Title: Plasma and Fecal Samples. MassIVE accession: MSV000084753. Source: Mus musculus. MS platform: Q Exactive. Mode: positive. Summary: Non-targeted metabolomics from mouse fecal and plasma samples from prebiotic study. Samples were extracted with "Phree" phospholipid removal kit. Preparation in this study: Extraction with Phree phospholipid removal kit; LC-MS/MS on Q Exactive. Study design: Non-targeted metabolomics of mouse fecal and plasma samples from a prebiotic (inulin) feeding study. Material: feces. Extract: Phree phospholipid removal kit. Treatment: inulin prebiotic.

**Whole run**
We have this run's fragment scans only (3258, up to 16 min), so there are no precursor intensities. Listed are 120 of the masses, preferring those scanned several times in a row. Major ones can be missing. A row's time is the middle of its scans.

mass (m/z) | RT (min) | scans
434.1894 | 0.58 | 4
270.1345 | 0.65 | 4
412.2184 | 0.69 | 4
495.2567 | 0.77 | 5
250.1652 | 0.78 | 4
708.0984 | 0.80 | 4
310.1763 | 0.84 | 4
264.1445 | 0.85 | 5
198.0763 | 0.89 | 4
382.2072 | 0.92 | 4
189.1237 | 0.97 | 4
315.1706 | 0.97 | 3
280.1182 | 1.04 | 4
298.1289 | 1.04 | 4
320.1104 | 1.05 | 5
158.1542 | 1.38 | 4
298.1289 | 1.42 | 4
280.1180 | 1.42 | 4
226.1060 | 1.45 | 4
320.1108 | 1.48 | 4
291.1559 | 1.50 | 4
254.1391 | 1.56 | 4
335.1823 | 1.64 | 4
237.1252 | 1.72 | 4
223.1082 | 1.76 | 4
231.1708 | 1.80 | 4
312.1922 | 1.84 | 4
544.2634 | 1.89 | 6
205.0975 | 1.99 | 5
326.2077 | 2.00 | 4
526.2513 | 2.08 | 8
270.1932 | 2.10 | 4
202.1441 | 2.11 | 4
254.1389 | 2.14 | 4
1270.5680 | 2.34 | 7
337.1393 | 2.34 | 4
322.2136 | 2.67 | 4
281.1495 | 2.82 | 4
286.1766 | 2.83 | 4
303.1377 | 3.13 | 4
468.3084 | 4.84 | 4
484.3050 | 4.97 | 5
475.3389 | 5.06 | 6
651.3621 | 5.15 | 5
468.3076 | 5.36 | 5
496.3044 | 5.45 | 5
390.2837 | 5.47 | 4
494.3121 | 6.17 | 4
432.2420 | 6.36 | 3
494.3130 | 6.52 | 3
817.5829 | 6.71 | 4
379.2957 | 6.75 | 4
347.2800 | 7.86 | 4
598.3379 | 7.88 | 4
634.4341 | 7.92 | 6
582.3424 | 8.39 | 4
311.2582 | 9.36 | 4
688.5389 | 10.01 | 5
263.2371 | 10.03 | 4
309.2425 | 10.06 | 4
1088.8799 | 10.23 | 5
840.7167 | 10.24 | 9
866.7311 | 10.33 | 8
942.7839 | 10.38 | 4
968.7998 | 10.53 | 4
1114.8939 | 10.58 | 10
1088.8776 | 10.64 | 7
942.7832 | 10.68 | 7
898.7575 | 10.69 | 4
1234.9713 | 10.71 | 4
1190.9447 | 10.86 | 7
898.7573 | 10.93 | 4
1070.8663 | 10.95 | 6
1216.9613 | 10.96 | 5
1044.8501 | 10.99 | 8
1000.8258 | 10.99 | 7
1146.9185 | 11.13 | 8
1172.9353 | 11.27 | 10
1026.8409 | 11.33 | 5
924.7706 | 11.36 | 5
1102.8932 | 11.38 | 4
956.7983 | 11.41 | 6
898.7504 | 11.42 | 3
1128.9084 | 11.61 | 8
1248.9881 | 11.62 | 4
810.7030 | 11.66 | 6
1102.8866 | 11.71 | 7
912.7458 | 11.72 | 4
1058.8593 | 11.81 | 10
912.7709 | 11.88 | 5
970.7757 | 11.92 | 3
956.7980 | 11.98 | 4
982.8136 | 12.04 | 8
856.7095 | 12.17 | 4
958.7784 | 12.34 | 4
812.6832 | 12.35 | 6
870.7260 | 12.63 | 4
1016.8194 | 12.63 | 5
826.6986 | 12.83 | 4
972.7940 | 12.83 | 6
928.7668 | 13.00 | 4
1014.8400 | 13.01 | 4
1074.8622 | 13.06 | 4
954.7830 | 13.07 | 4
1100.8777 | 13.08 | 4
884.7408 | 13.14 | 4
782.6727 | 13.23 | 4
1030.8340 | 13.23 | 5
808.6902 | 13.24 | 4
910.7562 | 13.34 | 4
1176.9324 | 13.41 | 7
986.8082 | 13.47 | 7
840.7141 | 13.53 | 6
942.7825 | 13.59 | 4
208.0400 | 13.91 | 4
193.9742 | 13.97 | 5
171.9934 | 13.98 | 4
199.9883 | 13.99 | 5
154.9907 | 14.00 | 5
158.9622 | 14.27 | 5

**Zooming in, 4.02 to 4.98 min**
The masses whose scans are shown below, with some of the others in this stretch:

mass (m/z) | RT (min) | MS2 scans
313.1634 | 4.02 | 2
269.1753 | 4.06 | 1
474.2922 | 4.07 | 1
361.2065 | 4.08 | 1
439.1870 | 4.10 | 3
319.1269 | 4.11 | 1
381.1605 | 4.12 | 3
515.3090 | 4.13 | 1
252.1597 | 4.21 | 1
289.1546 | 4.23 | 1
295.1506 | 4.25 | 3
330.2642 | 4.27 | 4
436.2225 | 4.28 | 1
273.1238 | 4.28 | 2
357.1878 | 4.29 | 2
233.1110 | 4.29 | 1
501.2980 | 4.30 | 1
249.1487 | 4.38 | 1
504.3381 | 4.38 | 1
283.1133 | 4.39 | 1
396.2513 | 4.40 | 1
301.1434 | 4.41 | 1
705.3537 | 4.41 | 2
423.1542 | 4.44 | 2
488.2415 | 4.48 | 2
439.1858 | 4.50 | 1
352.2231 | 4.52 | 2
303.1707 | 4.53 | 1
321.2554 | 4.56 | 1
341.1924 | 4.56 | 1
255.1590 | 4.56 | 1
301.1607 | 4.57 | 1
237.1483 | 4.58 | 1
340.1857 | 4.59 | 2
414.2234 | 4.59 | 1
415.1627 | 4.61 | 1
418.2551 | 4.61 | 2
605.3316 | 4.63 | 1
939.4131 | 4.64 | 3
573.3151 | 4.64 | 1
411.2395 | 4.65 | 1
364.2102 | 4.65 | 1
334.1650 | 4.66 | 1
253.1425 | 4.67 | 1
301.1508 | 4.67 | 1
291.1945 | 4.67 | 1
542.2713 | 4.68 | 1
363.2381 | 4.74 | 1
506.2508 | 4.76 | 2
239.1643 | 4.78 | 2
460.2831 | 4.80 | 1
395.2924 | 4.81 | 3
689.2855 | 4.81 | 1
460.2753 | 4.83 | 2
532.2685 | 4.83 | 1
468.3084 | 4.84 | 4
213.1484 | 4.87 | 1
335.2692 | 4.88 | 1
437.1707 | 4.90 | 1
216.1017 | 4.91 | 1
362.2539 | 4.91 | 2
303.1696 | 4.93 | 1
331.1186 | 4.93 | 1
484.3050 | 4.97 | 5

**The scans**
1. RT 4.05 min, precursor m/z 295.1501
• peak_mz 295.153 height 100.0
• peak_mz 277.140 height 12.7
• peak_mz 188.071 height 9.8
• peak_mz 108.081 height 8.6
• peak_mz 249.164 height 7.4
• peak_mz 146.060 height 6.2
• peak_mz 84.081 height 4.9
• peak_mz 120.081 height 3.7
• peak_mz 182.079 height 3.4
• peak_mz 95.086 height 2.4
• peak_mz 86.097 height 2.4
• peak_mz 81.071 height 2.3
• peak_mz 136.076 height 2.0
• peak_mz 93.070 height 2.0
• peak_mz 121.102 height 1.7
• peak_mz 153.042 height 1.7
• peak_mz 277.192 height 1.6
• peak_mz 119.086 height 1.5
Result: Losses from the precursor: H2O to 277.140. By mass alone: 121.102 C9H13+, 119.086 C9H11+, 95.086 C7H11+, 93.070 C7H9+, 86.097 C5H12N+, 84.081 C5H10N+, 81.071 C6H9+. Possible markers: 86.097 (leucine or isoleucine immonium), 84.081 (lysine or pipecolate immonium). No formula scored well. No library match.

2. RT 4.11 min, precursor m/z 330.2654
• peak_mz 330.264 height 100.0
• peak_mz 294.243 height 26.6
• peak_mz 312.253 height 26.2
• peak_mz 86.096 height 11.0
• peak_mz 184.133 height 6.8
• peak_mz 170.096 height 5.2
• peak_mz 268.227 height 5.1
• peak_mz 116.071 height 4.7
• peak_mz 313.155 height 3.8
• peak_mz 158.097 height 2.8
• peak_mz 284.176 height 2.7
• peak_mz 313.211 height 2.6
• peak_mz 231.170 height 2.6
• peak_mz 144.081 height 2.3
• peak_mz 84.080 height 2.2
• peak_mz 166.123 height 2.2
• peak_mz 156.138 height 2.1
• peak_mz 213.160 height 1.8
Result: Likely formula C18H35NO4 ([M+H]+, ion C18H36NO4+).
Assigned peaks:
  84.080 C5H10N+
  86.096 C5H12N+
  116.071 C5H10NO2+
  144.081 C10H10N+
  156.138 C9H18NO+
  158.097 C11H12N+
  166.123 C10H16NO+
  184.133 C10H18NO2+
  268.227 C16H30NO2+ loss of C2H6O2
  294.243 C18H32NO2+ loss of 2 H2O
  312.253 C18H34NO3+ loss of H2O
  330.264 C18H36NO4+ precursor

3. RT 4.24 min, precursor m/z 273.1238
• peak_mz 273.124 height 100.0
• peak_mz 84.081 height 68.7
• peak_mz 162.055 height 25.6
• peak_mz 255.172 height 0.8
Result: Likely formula C15H16N2O3 ([M+H]+, ion C15H17N2O3+).
Assigned peaks:
  84.081 C5H10N+
  162.055 C9H8NO2+
  273.124 C15H17N2O3+ precursor
Structure candidates for C15H16N2O3 [M+H]+, most likely first:
  N-(2-oxochromen-6-yl)piperidine-2-carboxamide, O=C(Nc1ccc2oc(=O)ccc2c1)C1CCCCN1 (0.14)
  1-amino-N-(2-oxochromen-6-yl)cyclopentane-1-carboxamide, NC1(C(=O)Nc2ccc3oc(=O)ccc3c2)CCCC1 (0.04)
  something else (0.82)

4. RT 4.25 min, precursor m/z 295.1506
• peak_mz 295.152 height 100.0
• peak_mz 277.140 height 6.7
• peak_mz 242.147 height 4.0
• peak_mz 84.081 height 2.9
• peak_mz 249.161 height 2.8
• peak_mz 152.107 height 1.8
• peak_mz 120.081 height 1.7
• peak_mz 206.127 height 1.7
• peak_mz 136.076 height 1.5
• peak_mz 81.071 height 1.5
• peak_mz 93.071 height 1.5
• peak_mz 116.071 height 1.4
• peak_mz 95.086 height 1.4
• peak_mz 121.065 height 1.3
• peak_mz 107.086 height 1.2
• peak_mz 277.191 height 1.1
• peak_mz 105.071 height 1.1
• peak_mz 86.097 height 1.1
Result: Losses from the precursor: H2O to 277.140. By mass alone: 116.071 C5H10NO2+, 107.086 C8H11+, 105.071 C8H9+, 95.086 C7H11+, 93.071 C7H9+, 86.097 C5H12N+, 84.081 C5H10N+, 81.071 C6H9+. Possible markers: 86.097 (leucine or isoleucine immonium), 84.081 (lysine or pipecolate immonium). No formula scored well. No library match.

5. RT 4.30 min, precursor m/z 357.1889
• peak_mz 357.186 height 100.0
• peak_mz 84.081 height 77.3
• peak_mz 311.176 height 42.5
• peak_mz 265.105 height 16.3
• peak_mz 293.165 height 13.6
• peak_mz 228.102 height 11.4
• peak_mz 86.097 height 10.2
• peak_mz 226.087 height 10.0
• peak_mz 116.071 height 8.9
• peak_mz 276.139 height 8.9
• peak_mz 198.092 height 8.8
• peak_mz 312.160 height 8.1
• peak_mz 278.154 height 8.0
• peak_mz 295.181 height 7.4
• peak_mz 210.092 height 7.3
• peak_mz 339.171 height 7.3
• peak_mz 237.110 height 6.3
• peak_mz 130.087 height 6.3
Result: By mass alone: 130.087 C6H12NO2+, 116.071 C5H10NO2+, 86.097 C5H12N+, 84.081 C5H10N+. Possible markers: 84.081 (lysine or pipecolate immonium). No formula scored well. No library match.

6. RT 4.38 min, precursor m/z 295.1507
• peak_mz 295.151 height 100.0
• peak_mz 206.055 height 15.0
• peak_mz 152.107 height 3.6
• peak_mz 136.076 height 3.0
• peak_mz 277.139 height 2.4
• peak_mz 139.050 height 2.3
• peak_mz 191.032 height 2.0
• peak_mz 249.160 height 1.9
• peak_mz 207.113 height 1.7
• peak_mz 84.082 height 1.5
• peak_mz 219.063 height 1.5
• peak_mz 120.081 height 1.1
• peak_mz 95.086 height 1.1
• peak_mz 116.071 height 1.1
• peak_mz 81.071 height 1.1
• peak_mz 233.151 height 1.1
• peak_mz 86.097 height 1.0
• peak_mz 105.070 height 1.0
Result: By mass alone: 116.071 C5H10NO2+, 105.070 C8H9+, 95.086 C7H11+, 86.097 C5H12N+, 84.082 C5H10N+, 81.071 C6H9+. No formula scored well. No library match.

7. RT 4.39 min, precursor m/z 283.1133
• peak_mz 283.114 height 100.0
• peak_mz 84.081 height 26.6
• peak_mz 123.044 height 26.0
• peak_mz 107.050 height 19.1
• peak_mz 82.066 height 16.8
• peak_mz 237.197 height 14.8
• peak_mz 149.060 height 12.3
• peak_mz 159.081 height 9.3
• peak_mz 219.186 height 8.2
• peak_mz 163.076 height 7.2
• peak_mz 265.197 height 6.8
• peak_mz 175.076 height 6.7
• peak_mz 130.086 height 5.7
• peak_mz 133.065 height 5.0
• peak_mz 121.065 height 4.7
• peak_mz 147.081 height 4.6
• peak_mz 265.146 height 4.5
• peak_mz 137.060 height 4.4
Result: By mass alone: 130.086 C6H12NO2+, 123.044 C7H7O2+, 121.065 C8H9O+, 107.050 C7H7O+, 84.081 C5H10N+, 82.066 C5H8N+. Possible markers: 84.081 (lysine or pipecolate immonium). No formula scored well. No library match.

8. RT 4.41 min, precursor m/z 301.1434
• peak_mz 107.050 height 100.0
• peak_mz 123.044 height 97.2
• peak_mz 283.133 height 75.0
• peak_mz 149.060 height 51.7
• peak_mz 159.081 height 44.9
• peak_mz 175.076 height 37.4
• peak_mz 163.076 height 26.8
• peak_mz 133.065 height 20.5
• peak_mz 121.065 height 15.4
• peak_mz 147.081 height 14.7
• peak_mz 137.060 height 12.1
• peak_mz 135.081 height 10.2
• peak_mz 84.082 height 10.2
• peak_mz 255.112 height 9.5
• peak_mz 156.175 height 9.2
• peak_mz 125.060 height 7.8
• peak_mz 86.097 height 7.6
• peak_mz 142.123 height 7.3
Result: Losses from the precursor: H2O to 283.133. By mass alone: 156.175 C10H22N+, 142.123 C8H16NO+, 135.081 C9H11O+, 125.060 C7H9O2+, 123.044 C7H7O2+, 121.065 C8H9O+, 107.050 C7H7O+, 86.097 C5H12N+, 84.082 C5H10N+. No formula scored well. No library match.

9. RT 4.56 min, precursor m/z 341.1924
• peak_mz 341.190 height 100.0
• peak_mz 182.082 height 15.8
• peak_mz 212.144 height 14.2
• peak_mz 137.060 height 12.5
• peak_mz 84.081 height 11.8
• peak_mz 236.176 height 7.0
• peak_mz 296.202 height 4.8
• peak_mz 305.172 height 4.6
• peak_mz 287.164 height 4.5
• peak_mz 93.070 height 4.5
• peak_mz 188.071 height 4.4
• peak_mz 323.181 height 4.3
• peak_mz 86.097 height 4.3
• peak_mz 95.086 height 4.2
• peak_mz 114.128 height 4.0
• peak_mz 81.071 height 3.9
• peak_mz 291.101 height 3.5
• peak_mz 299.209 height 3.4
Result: Losses from the precursor: 2 H2O to 305.172. By mass alone: 114.128 C7H16N+, 95.086 C7H11+, 93.070 C7H9+, 86.097 C5H12N+, 84.081 C5H10N+, 81.071 C6H9+. Possible markers: 86.097 (leucine or isoleucine immonium), 84.081 (lysine or pipecolate immonium). No formula scored well. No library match.

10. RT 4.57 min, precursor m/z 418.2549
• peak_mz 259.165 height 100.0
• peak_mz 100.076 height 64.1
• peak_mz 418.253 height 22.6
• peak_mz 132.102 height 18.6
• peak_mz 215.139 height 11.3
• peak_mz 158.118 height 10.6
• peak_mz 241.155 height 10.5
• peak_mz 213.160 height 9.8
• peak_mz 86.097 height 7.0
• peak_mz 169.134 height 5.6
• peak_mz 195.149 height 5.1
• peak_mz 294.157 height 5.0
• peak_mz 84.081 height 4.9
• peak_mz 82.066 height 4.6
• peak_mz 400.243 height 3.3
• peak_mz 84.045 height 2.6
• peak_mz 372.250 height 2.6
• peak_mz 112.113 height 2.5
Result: Tentative composition C19H36N3O7+.
Assigned peaks:
  82.066 C5H8N+
  84.081 C5H10N+
  86.097 C5H12N+
  100.076 C5H10NO+
  132.102 C6H14NO2+
  158.118 C8H16NO2+
  169.134 C9H17N2O+
  195.149 C11H19N2O+
  213.160 C11H21N2O2+
  215.139 C10H19N2O3+
  241.155 C12H21N2O3+
  259.165 C12H23N2O4+
  418.253 C19H36N3O7+ precursor

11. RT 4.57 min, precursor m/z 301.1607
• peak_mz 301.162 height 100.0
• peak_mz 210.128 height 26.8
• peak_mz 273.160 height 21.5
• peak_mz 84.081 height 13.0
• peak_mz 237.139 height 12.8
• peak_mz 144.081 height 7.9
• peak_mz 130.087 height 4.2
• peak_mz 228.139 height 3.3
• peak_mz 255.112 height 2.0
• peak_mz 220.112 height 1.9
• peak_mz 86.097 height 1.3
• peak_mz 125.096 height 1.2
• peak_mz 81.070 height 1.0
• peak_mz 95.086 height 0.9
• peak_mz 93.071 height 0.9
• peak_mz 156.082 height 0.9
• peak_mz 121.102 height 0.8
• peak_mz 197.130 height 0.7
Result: By mass alone: 84.081 C5H10N+. Possible markers: 84.081 (lysine or pipecolate immonium). No formula scored well. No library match.

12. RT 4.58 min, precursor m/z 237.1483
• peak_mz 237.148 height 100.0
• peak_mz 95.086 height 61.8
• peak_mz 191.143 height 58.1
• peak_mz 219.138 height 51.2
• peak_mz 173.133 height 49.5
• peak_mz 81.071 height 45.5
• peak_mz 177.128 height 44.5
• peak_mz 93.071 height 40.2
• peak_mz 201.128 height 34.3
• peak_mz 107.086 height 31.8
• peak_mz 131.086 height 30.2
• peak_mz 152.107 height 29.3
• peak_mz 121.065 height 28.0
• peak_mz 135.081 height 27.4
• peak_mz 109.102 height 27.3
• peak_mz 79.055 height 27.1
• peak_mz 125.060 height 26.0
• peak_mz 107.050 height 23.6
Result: Losses from the precursor: H2O to 219.138, CH2O2 to 191.143, C2H4O2 to 177.128, CH2O2 + H2O to 173.133. By mass alone: 173.133 C13H17+, 135.081 C9H11O+, 131.086 C10H11+, 125.060 C7H9O2+, 121.065 C8H9O+, 109.102 C8H13+, 107.086 C8H11+, 107.050 C7H7O+, 95.086 C7H11+, 93.071 C7H9+, 81.071 C6H9+, 79.055 C6H7+. No formula scored well. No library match.

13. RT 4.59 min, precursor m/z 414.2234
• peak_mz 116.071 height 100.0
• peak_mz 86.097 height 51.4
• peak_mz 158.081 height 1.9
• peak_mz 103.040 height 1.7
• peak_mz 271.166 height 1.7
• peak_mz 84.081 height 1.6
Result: Likely formula C19H31N3O7 ([M+H]+, ion C19H32N3O7+).
Assigned peaks:
  86.097 C5H12N+
  116.071 C5H10NO2+

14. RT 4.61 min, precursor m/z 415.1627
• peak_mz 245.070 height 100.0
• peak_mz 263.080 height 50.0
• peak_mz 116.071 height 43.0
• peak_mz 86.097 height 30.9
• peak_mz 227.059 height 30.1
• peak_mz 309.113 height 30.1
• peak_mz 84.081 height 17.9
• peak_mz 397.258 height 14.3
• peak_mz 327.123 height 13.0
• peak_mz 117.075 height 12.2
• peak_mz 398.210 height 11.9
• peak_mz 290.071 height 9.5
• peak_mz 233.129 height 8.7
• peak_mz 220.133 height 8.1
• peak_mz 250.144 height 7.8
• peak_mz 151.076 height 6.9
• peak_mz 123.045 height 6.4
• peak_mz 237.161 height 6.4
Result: By mass alone: 151.076 C9H11O2+, 123.045 C7H7O2+, 116.071 C5H10NO2+, 86.097 C5H12N+, 84.081 C5H10N+. Possible markers: 86.097 (leucine or isoleucine immonium), 84.081 (lysine or pipecolate immonium). No formula scored well. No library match.

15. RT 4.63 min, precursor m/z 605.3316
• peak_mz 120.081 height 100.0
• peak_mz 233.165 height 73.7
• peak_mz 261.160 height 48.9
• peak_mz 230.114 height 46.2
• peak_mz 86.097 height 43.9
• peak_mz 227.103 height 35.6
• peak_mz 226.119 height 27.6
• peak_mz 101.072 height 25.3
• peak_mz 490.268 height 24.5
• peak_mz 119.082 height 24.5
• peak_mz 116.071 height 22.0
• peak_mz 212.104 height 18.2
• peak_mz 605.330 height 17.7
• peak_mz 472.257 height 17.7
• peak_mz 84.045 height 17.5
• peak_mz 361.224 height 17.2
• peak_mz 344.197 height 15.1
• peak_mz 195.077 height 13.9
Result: By mass alone: 120.081 C8H10N+, 119.082 C4H11N2O2+, 116.071 C5H10NO2+, 101.072 C4H9N2O+, 86.097 C5H12N+, 84.045 C4H6NO+. Possible markers: 120.081 (phenylalanine immonium), 86.097 (leucine or isoleucine immonium), 84.045 (glutamate or glutamine fragment). No formula scored well. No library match.

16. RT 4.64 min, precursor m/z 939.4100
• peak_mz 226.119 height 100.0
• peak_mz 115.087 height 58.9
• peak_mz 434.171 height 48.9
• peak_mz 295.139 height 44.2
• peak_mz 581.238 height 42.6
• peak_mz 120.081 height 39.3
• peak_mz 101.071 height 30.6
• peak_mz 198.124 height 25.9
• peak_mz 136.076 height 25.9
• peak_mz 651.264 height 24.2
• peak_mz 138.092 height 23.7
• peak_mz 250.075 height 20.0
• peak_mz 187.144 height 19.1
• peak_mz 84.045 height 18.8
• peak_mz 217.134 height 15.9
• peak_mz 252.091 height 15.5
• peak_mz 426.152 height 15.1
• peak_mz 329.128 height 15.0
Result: By mass alone: 138.092 C8H12NO+, 136.076 C8H10NO+, 120.081 C8H10N+, 115.087 C5H11N2O+, 101.071 C4H9N2O+, 84.045 C4H6NO+. Possible markers: 136.076 (tyrosine immonium), 120.081 (phenylalanine immonium), 84.045 (glutamate or glutamine fragment). No formula scored well. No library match.

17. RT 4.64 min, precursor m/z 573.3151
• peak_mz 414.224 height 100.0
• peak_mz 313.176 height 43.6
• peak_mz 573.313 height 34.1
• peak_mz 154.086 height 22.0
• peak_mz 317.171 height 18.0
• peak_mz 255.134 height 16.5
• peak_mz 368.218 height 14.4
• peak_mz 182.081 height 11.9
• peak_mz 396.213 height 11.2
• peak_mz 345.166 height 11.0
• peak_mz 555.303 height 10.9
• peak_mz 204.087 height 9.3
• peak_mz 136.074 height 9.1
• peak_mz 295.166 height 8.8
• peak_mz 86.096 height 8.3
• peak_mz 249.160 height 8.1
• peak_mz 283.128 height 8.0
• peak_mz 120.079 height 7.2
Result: Candidate ion formulas, none certain: C26H45N4O10+ 0.14. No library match.

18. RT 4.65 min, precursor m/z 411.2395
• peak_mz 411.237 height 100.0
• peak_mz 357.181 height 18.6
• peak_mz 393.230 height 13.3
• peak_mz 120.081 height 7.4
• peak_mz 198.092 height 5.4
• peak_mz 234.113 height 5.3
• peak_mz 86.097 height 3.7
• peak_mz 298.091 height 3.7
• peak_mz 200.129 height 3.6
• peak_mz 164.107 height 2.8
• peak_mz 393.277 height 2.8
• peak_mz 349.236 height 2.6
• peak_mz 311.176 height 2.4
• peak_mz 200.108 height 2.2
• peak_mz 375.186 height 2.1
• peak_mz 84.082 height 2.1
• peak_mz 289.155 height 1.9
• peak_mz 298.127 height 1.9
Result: Losses from the precursor: H2O to 393.230. By mass alone: 120.081 C8H10N+, 86.097 C5H12N+, 84.082 C5H10N+. Possible markers: 120.081 (phenylalanine immonium), 86.097 (leucine or isoleucine immonium). No formula scored well. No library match.

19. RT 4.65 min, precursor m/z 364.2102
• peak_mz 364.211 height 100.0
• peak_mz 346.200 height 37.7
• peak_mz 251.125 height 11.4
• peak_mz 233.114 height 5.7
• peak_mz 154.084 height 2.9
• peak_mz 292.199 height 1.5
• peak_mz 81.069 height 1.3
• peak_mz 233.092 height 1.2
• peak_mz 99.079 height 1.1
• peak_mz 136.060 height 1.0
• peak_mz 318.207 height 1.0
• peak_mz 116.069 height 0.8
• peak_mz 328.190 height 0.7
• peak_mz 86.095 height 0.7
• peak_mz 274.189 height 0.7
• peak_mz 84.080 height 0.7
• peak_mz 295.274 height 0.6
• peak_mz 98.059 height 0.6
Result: Likely formula C18H31NO5 ([M+Na]+, ion C18H31NNaO5+). This scan alone may not settle the call.
Assigned peaks:
  154.084 C6H13NNaO2+
  233.114 C12H18NaO3+
  346.200 C18H29NNaO4+ loss of H2O
  364.211 C18H31NNaO5+ precursor

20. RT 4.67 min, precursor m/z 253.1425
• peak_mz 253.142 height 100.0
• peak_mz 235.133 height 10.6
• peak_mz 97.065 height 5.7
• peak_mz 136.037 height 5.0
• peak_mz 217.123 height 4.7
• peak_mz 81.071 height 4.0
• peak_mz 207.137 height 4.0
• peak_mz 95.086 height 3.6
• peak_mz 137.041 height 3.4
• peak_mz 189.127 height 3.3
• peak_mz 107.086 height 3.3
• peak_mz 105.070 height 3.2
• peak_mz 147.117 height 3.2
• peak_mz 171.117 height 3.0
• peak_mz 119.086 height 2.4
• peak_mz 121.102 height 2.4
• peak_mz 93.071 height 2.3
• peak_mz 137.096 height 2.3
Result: Losses from the precursor: H2O to 235.133, 2 H2O to 217.123, CH2O2 to 207.137, CH2O2 + H2O to 189.127. By mass alone: 147.117 C11H15+, 121.102 C9H13+, 119.086 C9H11+, 107.086 C8H11+, 105.070 C8H9+, 97.065 C6H9O+, 95.086 C7H11+, 93.071 C7H9+, 81.071 C6H9+. No formula scored well. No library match.

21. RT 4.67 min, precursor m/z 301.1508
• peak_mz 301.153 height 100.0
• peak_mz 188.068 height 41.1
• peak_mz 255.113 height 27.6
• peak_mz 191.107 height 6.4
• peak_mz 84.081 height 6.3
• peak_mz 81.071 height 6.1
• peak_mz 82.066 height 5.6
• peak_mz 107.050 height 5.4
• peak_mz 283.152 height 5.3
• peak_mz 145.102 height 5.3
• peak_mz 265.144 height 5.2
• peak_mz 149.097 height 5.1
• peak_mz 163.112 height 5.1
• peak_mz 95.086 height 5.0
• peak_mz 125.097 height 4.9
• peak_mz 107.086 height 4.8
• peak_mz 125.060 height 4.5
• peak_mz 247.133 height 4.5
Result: Tentative composition C12H21N4O5+. This spectrum alone may not be enough to confirm it.
Assigned peaks:
  81.071 C6H9+
  82.066 C5H8N+
  84.081 C5H10N+
  95.086 C7H11+
  107.050 C7H7O+
  107.086 C8H11+
  125.060 C7H9O2+
  125.097 C8H13O+
  149.097 C10H13O+
  301.153 C12H21N4O5+ precursor

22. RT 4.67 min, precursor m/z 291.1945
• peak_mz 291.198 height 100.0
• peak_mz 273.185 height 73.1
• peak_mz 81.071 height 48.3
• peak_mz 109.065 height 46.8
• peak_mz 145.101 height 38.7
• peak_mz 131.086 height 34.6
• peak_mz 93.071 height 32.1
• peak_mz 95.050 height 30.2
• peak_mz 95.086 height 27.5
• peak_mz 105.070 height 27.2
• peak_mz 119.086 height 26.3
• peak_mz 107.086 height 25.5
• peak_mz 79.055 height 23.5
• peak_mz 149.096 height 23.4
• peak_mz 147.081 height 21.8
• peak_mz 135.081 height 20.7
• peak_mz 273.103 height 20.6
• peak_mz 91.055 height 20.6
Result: Losses from the precursor: H2O to 273.185. By mass alone: 149.096 C10H13O+, 145.101 C11H13+, 135.081 C9H11O+, 131.086 C10H11+, 119.086 C9H11+, 109.065 C7H9O+, 107.086 C8H11+, 105.070 C8H9+, 95.086 C7H11+, 95.050 C6H7O+, 93.071 C7H9+, 91.055 C7H7+, 81.071 C6H9+, 79.055 C6H7+. Possible markers: 91.055 (benzyl or tropylium). No formula scored well. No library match.

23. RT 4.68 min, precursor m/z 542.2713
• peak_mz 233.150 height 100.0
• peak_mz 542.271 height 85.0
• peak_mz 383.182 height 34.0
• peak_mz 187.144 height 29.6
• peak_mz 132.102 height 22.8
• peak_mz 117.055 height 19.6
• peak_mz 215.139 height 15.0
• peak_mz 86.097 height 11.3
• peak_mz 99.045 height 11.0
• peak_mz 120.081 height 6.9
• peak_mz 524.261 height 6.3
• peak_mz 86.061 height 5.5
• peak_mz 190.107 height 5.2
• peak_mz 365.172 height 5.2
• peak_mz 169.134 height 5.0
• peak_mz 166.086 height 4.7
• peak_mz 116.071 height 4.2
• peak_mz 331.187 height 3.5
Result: Likely formula C25H39N3O10 ([M+H]+, ion C25H40N3O10+).
Assigned peaks:
  86.061 C4H8NO+
  86.097 C5H12N+
  99.045 C5H7O2+
  116.071 C5H10NO2+
  117.055 C5H9O3+
  120.081 C8H10N+
  132.102 C6H14NO2+
  166.086 C9H12NO2+
  169.134 C9H17N2O+
  187.144 C9H19N2O2+
  190.107 C8H16NO4+
  215.139 C10H19N2O3+
  233.150 C10H21N2O4+
  365.172 C18H25N2O6+
  383.182 C18H27N2O7+
  524.261 C25H38N3O9+ loss of H2O
  542.271 C25H40N3O10+ precursor

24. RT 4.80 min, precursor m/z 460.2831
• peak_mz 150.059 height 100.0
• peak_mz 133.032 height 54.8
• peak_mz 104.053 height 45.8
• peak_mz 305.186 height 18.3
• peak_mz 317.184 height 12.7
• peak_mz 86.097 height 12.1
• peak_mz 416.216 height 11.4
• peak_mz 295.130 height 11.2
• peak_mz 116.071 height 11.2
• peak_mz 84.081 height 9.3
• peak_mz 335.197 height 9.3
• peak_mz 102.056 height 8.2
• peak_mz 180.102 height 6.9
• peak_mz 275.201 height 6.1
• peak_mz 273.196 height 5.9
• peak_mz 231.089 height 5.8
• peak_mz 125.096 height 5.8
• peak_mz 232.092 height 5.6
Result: By mass alone: 125.096 C8H13O+, 116.071 C5H10NO2+, 102.056 C4H8NO2+, 86.097 C5H12N+, 84.081 C5H10N+. No formula scored well. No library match.

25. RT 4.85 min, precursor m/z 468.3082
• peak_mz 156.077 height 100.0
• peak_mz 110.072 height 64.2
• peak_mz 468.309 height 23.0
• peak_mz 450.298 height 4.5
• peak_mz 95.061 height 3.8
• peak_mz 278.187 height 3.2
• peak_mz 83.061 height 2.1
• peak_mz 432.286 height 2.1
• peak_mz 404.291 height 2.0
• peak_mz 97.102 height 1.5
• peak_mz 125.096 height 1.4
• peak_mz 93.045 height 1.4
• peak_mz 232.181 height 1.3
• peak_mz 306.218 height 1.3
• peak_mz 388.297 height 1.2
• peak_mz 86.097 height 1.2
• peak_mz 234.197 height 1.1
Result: Likely formula C24H41N3O6 ([M+H]+, ion C24H42N3O6+). Class: Carboxylic acids and derivatives.
Assigned peaks:
  110.072 C5H8N3+
  156.077 C6H10N3O2+
  450.298 C24H40N3O5+ loss of H2O
  468.309 C24H42N3O6+ precursor

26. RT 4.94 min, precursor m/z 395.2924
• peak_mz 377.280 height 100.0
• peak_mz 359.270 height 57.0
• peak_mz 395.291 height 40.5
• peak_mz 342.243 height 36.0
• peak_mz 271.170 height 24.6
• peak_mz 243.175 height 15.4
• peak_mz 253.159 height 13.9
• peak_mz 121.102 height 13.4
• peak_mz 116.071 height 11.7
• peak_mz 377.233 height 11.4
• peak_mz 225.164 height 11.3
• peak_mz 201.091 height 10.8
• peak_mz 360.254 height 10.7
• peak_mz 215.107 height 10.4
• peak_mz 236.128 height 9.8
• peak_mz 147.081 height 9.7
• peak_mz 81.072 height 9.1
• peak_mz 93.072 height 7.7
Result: Likely formula C22H38N2O4 ([M+H]+, ion C22H39N2O4+).
Assigned peaks:
  116.071 C5H10NO2+
  121.102 C9H13+
  147.081 C10H11O+
  201.091 C13H13O2+
  215.107 C14H15O2+
  236.128 C13H18NO3+
  342.243 C22H32NO2+ loss of 2 H2O + NH3
  359.270 C22H35N2O2+ loss of 2 H2O
  360.254 C22H34NO3+ loss of H2O + NH3
  377.280 C22H37N2O3+ loss of H2O
  395.291 C22H39N2O4+ precursor

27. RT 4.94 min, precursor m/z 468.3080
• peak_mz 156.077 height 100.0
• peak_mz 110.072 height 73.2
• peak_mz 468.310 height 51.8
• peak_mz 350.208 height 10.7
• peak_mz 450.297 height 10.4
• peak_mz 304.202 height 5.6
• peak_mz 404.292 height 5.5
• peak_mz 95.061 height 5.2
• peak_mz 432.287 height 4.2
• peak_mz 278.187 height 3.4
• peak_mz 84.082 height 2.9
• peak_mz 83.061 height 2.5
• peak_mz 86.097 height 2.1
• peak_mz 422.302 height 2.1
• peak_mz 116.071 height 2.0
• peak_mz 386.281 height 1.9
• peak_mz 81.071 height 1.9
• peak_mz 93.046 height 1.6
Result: Likely formula C24H41N3O6 ([M+H]+, ion C24H42N3O6+).
Assigned peaks:
  95.061 C5H7N2+
  110.072 C5H8N3+
  156.077 C6H10N3O2+
  304.202 C17H26N3O2+
  350.208 C18H28N3O4+
  404.292 C23H38N3O3+ loss of CH2O2 + H2O
  432.287 C24H38N3O4+ loss of 2 H2O
  450.297 C24H40N3O5+ loss of H2O
  468.310 C24H42N3O6+ precursor

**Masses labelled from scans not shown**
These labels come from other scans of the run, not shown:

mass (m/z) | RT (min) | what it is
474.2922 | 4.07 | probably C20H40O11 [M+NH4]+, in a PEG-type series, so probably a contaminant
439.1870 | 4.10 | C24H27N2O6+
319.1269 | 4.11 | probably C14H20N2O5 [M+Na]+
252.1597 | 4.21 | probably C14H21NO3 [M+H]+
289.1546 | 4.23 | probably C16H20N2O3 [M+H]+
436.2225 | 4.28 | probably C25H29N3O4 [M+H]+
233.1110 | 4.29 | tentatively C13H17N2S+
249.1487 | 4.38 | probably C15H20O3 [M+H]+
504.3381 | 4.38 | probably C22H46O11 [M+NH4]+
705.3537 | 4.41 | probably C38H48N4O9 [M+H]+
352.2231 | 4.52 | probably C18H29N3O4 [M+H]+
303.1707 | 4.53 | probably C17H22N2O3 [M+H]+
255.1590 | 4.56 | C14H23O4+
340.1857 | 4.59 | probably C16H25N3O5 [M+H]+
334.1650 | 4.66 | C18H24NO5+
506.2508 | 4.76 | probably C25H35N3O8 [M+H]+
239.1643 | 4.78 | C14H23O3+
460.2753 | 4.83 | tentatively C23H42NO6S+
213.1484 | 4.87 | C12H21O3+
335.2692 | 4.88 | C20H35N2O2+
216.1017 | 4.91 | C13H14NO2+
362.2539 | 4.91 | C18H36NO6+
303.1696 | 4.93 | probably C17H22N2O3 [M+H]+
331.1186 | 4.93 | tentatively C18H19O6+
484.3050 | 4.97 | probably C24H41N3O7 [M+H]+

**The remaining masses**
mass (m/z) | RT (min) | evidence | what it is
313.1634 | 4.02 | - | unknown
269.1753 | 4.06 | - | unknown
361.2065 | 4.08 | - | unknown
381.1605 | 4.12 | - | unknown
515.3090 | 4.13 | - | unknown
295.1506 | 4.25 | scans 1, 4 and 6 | unknown
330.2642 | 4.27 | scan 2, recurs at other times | probably C18H35NO4 [M+H]+ (perhaps background, or a peak's tail)
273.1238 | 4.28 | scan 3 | probably C15H16N2O3 [M+H]+
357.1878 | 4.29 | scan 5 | unknown
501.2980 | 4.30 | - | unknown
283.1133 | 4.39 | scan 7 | unknown
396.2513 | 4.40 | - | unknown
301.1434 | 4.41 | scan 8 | unknown
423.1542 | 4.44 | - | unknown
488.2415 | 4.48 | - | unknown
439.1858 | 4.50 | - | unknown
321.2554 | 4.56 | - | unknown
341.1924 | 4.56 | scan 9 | unknown
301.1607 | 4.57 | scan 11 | unknown
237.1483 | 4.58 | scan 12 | unknown
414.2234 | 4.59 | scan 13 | probably C19H31N3O7 [M+H]+
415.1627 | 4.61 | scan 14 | unknown
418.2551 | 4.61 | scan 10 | tentatively C19H36N3O7+
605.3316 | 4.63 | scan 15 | unknown
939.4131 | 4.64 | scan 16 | unknown
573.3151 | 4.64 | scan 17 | unknown
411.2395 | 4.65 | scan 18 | unknown
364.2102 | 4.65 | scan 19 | probably C18H31NO5 [M+Na]+
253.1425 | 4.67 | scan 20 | unknown
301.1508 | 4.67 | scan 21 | tentatively C12H21N4O5+
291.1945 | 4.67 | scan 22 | unknown
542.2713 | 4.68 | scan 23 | probably C25H39N3O10 [M+H]+
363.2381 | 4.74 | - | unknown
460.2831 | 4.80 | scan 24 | unknown
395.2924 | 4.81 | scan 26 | probably C22H38N2O4 [M+H]+
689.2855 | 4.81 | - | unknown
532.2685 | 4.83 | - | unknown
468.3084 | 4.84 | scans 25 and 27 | probably C24H41N3O6 [M+H]+
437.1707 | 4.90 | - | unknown